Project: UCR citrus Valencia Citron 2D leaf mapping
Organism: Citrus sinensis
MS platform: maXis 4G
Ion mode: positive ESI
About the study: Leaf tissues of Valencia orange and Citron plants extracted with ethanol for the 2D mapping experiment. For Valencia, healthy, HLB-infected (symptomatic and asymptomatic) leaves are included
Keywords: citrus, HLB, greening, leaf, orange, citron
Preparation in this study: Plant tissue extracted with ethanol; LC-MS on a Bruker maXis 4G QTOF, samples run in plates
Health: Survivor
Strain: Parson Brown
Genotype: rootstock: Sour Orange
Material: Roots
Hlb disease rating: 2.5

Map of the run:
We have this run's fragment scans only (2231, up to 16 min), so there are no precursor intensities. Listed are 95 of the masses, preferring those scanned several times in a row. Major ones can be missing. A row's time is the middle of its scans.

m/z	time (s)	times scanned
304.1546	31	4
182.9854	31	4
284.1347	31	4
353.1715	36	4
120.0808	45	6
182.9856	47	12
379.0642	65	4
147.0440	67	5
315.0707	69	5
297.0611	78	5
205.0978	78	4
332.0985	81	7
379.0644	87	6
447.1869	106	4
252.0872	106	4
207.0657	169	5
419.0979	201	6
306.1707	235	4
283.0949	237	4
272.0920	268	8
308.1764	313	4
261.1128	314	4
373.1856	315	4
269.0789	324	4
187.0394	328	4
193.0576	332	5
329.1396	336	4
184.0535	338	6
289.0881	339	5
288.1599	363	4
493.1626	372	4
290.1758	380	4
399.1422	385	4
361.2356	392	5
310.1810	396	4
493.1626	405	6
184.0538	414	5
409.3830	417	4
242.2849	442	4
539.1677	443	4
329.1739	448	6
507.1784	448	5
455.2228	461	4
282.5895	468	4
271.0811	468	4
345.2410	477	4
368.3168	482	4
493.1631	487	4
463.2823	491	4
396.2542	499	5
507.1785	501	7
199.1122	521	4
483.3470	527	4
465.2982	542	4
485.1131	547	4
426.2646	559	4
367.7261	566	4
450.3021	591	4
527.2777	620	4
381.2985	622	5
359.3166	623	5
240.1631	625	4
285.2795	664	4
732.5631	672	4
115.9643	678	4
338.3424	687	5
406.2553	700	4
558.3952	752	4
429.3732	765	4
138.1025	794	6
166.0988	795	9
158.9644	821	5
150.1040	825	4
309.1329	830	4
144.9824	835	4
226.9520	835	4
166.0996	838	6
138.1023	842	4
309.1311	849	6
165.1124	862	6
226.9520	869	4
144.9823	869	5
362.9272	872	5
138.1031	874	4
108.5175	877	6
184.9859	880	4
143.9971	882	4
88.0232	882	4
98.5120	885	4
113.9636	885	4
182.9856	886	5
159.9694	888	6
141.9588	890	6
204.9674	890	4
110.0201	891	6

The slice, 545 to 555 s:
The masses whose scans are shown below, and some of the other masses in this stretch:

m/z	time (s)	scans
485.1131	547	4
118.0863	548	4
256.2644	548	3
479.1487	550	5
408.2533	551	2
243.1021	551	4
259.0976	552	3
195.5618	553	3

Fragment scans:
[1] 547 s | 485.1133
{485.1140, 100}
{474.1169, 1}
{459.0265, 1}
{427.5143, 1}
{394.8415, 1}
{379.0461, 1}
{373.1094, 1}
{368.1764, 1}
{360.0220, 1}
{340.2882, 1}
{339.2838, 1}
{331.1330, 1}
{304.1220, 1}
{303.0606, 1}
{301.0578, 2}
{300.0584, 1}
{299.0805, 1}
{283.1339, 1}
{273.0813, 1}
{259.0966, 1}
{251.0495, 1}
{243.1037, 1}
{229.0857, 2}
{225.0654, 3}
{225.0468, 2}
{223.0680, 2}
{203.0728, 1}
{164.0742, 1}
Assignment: Ion formula probably C23H21F3N2NaO3S+. Another ion of the same compound would help confirm this. (p = 0.78).
Assigned peaks:
  164.0742 C6H14NO2S+
  485.1140 C23H21F3N2NaO3S+ precursor

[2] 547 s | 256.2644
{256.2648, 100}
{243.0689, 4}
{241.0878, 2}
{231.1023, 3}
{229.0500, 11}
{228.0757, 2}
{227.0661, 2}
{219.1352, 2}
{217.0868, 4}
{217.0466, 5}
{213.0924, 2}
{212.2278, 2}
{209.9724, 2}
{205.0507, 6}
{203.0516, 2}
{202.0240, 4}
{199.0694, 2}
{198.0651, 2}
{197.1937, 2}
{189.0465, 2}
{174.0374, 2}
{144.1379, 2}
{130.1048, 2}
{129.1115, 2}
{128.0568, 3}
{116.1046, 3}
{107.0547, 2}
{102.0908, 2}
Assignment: Ion formula probably C16H34NO+. This scan alone may not settle the call.

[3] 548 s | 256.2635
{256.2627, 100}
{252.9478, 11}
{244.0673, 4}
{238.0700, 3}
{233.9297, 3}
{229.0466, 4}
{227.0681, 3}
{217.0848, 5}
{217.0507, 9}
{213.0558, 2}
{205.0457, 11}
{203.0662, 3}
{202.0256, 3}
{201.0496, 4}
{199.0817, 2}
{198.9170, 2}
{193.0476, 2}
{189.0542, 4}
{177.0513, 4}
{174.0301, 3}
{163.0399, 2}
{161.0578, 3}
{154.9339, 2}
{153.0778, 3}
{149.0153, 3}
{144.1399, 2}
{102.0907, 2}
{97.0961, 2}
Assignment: Ion formula probably C16H34NO+. This scan alone may not settle the call.

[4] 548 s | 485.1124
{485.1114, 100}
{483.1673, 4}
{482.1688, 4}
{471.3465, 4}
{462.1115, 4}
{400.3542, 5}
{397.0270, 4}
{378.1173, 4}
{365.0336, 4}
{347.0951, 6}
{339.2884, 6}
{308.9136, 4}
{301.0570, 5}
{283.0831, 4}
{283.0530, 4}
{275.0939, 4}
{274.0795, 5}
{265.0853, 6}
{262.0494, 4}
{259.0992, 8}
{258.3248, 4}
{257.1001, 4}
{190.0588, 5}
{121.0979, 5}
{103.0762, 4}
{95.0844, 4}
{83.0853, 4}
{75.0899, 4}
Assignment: The ion is C23H21F3N2NaO3S+. Another ion of the same compound would help confirm this. (p = 0.91).
Assigned peaks:
  83.0853 C6H11+
  103.0762 C5H11O2+
  397.0270 C18H9F3N2NaO2S+ (C5H12O lost)
  485.1114 C23H21F3N2NaO3S+ precursor

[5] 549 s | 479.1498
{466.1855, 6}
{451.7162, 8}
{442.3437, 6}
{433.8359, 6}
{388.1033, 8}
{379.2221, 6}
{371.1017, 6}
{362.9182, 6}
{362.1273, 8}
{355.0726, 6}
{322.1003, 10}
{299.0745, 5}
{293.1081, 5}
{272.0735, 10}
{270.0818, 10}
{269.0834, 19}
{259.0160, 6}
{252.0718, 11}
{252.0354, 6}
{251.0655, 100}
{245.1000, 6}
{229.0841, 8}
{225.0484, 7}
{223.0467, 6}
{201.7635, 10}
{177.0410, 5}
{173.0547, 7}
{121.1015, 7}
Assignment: Ion formula probably C28H24NaO6+. The call may need more than this one scan.

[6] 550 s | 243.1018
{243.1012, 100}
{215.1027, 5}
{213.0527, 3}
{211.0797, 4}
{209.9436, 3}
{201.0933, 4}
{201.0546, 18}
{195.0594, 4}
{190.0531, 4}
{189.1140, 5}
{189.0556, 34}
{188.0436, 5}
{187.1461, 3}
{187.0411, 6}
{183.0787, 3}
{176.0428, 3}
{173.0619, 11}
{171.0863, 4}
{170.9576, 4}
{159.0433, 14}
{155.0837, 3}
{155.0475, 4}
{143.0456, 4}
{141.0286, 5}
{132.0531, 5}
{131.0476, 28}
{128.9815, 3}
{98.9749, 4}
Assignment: Likely formula C15H14O3 ([M+H]+, ion C15H15O3+). (p = 0.78). Class: Coumarins and derivatives.
Assigned peaks:
  159.0433 C10H7O2+ (C5H8O lost)
  173.0619 C11H9O2+ (C4H6O lost)
  187.0411 C11H7O3+ (C4H8 lost)
  189.0556 C11H9O3+ (C4H6 lost)
  201.0546 C12H9O3+ (C3H6 lost)
  201.0933 C13H13O2+ (C2H2O lost)
  243.1012 C15H15O3+ precursor

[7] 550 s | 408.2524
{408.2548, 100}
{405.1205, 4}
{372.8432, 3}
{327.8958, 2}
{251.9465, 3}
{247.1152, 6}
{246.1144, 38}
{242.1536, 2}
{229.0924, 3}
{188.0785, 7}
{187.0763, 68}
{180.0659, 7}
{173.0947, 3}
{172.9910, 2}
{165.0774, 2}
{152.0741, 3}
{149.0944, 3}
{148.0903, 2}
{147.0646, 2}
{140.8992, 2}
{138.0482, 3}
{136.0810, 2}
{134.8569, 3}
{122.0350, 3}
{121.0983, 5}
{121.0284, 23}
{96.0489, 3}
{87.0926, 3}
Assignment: Ion formula probably C26H34NO3+. This scan alone may not settle the call. (p = 0.77).
Assigned peaks:
  121.0284 C7H5O2+
  180.0659 C9H10NO3+
  187.0763 C12H11O2+
  246.1144 C14H16NO3+
  408.2548 C26H34NO3+ precursor

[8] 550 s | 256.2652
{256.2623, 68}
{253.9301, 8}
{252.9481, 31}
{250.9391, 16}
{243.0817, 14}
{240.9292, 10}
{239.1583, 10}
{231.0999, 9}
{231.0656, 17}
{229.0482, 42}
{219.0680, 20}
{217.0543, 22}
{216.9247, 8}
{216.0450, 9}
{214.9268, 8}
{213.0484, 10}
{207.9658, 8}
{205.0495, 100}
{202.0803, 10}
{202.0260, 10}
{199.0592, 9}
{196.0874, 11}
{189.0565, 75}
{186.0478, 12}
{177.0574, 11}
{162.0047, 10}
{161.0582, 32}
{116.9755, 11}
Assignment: Ion formula probably C16H34NO+. This scan alone may not settle the call. Much of the strong signal is not assigned to this ion.

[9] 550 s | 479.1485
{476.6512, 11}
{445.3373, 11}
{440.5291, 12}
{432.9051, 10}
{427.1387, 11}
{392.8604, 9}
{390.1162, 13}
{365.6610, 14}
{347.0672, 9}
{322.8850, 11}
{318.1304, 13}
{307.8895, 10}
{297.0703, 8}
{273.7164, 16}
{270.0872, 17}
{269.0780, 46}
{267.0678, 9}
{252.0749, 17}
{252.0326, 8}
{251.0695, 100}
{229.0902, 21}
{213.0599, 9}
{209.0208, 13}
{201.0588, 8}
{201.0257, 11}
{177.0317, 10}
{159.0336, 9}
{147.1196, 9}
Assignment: Ion formula probably C28H24NaO6+. Another ion of the same compound would help confirm this. (p = 0.62).
Assigned peaks:
  177.0317 C11H6NaO+
  209.0208 C11H6NaO3+
  267.0678 C16H11O4+
  269.0780 C14H14NaO4+
  347.0672 C22H12NaO3+

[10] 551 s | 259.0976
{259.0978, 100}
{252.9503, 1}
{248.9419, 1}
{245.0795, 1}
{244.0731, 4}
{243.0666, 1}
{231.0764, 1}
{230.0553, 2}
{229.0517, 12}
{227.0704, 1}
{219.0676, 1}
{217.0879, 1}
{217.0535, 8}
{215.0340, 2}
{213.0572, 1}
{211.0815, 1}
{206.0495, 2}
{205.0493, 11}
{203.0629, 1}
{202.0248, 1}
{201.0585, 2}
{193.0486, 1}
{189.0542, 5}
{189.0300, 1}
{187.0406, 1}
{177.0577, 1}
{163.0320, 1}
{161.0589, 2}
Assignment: Likely formula C15H14O4 ([M+H]+, ion C15H15O4+). (p = 0.71).
Assigned peaks:
  161.0589 C10H9O2+ (C5H6O2 lost)
  187.0406 C11H7O3+ (C4H8O lost)
  189.0542 C11H9O3+ (C4H6O lost)
  193.0486 C10H9O4+ (C5H6 lost)
  205.0493 C11H9O4+ (C4H6 lost)
  213.0572 C13H9O3+ (C2H6O lost)
  215.0340 C12H7O4+ (C3H8 lost)
  217.0879 C13H13O3+ (C2H2O lost)
  219.0676 C12H11O4+ (C3H4 lost)
  227.0704 C14H11O3+ (CH4O lost)
  229.0517 C13H9O4+ (C2H6 lost)
  243.0666 C14H11O4+ (CH4 lost)
  245.0795 C14H13O4+ (CH2 lost)
  259.0978 C15H15O4+ precursor

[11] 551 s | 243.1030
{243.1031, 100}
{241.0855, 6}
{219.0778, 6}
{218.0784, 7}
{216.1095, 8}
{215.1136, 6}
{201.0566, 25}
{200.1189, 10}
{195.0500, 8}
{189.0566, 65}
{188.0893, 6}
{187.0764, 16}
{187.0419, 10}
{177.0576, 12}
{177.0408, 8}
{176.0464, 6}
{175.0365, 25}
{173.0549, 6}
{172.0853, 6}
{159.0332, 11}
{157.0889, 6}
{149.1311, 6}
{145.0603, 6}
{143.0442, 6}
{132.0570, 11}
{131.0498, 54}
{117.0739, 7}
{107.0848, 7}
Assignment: The ion is C15H15O3+. (p = 0.91). Class: Coumarins and derivatives.
Candidates for C15H16O4 [M+H-H2O]+, with the chance of each:
  Auraptenol, C=C(C)C(O)Cc1c(OC)ccc2ccc(=O)oc12: 21%
  Micromarin F, COc1ccc2ccc(=O)oc2c1CC=C(C)CO: 7%
  none of these: 72%
Assigned peaks:
  107.0848 C8H11+
  131.0498 C9H7O+
  187.0764 C12H11O2+ (C3H4O lost)
  189.0566 C11H9O3+ (C4H6 lost)
  201.0566 C12H9O3+ (C3H6 lost)
  243.1031 C15H15O3+ precursor

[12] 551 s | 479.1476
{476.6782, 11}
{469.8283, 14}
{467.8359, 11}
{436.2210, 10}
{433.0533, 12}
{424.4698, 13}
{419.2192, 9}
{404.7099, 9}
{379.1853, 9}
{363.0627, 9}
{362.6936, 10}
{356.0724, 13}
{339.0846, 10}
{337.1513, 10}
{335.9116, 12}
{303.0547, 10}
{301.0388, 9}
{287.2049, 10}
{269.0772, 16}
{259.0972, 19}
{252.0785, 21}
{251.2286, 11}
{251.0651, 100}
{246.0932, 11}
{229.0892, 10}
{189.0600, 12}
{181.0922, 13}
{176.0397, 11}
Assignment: Ion formula probably C28H24NaO6+. Another ion of the same compound would help confirm this. Much of the strong signal is not assigned to this ion.

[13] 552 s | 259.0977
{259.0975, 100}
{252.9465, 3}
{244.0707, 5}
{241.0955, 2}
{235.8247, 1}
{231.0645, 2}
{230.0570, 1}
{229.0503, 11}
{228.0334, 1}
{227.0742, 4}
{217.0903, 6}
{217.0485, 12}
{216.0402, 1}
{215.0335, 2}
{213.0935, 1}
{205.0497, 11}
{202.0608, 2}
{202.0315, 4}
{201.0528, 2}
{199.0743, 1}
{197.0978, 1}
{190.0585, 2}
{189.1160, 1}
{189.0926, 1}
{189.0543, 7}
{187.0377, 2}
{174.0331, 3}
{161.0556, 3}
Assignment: The ion is C15H15O4+. This scan alone may not settle the call. (p = 0.94).
Assigned peaks:
  189.0543 C11H9O3+ (C4H6O lost)
  189.0926 C12H13O2+ (C3H2O2 lost)
  197.0978 C14H13O+ (CH2O3 lost)
  199.0743 C13H11O2+ (C2H4O2 lost)
  205.0497 C11H9O4+ (C4H6 lost)
  213.0935 C14H13O2+ (CH2O2 lost)
  215.0335 C12H7O4+ (C3H8 lost)
  217.0485 C12H9O4+ (C3H6 lost)
  229.0503 C13H9O4+ (C2H6 lost)
  231.0645 C13H11O4+ (C2H4 lost)
  259.0975 C15H15O4+ precursor

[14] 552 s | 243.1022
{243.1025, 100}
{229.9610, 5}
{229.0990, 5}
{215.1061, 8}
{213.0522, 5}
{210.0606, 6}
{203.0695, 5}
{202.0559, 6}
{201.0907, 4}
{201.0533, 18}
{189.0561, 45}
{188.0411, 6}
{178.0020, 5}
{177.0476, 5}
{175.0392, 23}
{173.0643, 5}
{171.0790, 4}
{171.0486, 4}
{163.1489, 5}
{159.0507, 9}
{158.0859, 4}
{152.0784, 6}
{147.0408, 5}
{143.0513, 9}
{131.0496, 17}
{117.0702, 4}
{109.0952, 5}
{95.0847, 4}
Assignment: The ion is C15H15O3+.

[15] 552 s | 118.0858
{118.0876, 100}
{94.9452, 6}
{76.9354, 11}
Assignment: The ion is C5H12NO2+. This scan alone may not settle the call.

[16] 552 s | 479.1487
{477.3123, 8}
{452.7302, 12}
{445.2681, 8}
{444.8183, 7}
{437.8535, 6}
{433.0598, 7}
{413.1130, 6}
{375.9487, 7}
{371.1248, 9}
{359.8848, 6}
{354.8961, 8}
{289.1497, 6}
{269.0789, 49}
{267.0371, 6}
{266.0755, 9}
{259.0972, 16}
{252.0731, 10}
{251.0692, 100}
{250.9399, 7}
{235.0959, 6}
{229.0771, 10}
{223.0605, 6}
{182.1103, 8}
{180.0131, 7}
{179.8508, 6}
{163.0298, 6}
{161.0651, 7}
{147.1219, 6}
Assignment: Ion formula probably C28H24NaO6+. The call may need more than this one scan. (p = 0.59).
Assigned peaks:
  269.0789 C14H14NaO4+
  371.1248 C22H20NaO4+

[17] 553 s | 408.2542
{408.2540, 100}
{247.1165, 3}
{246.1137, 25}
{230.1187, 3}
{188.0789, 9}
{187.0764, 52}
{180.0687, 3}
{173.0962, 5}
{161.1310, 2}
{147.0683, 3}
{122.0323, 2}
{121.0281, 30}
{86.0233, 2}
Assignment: Ion formula probably C26H34NO3+. This scan alone may not settle the call. (p = 0.77).
Assigned peaks:
  86.0233 C3H4NO2+
  121.0281 C7H5O2+
  173.0962 C12H13O+
  187.0764 C12H11O2+
  230.1187 C14H16NO2+
  246.1137 C14H16NO3+
  408.2540 C26H34NO3+ precursor

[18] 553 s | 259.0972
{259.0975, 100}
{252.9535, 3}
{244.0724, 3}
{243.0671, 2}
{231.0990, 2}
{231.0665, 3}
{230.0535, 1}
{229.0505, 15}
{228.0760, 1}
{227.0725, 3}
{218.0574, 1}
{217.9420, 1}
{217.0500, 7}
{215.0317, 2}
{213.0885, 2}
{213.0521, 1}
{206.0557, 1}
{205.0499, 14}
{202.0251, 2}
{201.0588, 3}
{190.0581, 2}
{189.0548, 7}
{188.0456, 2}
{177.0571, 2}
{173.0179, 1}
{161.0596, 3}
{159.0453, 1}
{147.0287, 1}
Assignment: The ion is C15H15O4+. (p = 1.00).
Assigned peaks:
  159.0453 C10H7O2+
  161.0596 C10H9O2+ (C5H6O2 lost)
  189.0548 C11H9O3+ (C4H6O lost)
  205.0499 C11H9O4+ (C4H6 lost)
  217.0500 C12H9O4+ (C3H6 lost)
  227.0725 C14H11O3+ (CH4O lost)
  229.0505 C13H9O4+ (C2H6 lost)
  231.0665 C13H11O4+ (C2H4 lost)
  243.0671 C14H11O4+ (CH4 lost)
  259.0975 C15H15O4+ precursor

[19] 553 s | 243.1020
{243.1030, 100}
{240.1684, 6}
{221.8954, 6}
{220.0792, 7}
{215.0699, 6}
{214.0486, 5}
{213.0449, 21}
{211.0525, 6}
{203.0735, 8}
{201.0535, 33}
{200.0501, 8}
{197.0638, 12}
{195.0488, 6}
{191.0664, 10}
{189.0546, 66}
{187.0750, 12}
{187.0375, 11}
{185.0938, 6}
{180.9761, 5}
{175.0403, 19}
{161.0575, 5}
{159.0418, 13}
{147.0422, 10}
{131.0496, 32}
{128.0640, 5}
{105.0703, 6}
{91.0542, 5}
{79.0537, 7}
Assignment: The ion is C15H15O3+. (p = 0.99). Class: Coumarins and derivatives.
Candidates for C15H16O4 [M+H-H2O]+, with the chance of each:
  Auraptenol, C=C(C)C(O)Cc1c(OC)ccc2ccc(=O)oc12: 14%
  Micromarin F, COc1ccc2ccc(=O)oc2c1CC=C(C)CO: 7%
  none of these: 79%
Assigned peaks:
  79.0537 C6H7+
  91.0542 C7H7+
  105.0703 C8H9+
  131.0496 C9H7O+
  175.0403 C10H7O3+ (C5H8 lost)
  187.0750 C12H11O2+ (C3H4O lost)
  189.0546 C11H9O3+ (C4H6 lost)
  201.0535 C12H9O3+ (C3H6 lost)
  215.0699 C13H11O3+ (C2H4 lost)
  243.1030 C15H15O3+ precursor

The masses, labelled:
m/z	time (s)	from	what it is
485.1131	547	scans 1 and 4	tentatively C23H21F3N2NaO3S+
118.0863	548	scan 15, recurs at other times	probably C5H12NO2+ (perhaps background, or a peak's tail)
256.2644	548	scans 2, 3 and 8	tentatively C16H34NO+
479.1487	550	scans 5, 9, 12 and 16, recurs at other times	tentatively C28H24NaO6+ (perhaps background, or a peak's tail)
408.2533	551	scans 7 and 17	tentatively C26H34NO3+
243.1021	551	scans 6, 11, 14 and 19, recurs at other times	probably C15H14O3 [M+H]+ (perhaps background, or a peak's tail)
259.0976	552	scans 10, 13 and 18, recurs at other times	probably C15H14O4 [M+H]+ (perhaps background, or a peak's tail)
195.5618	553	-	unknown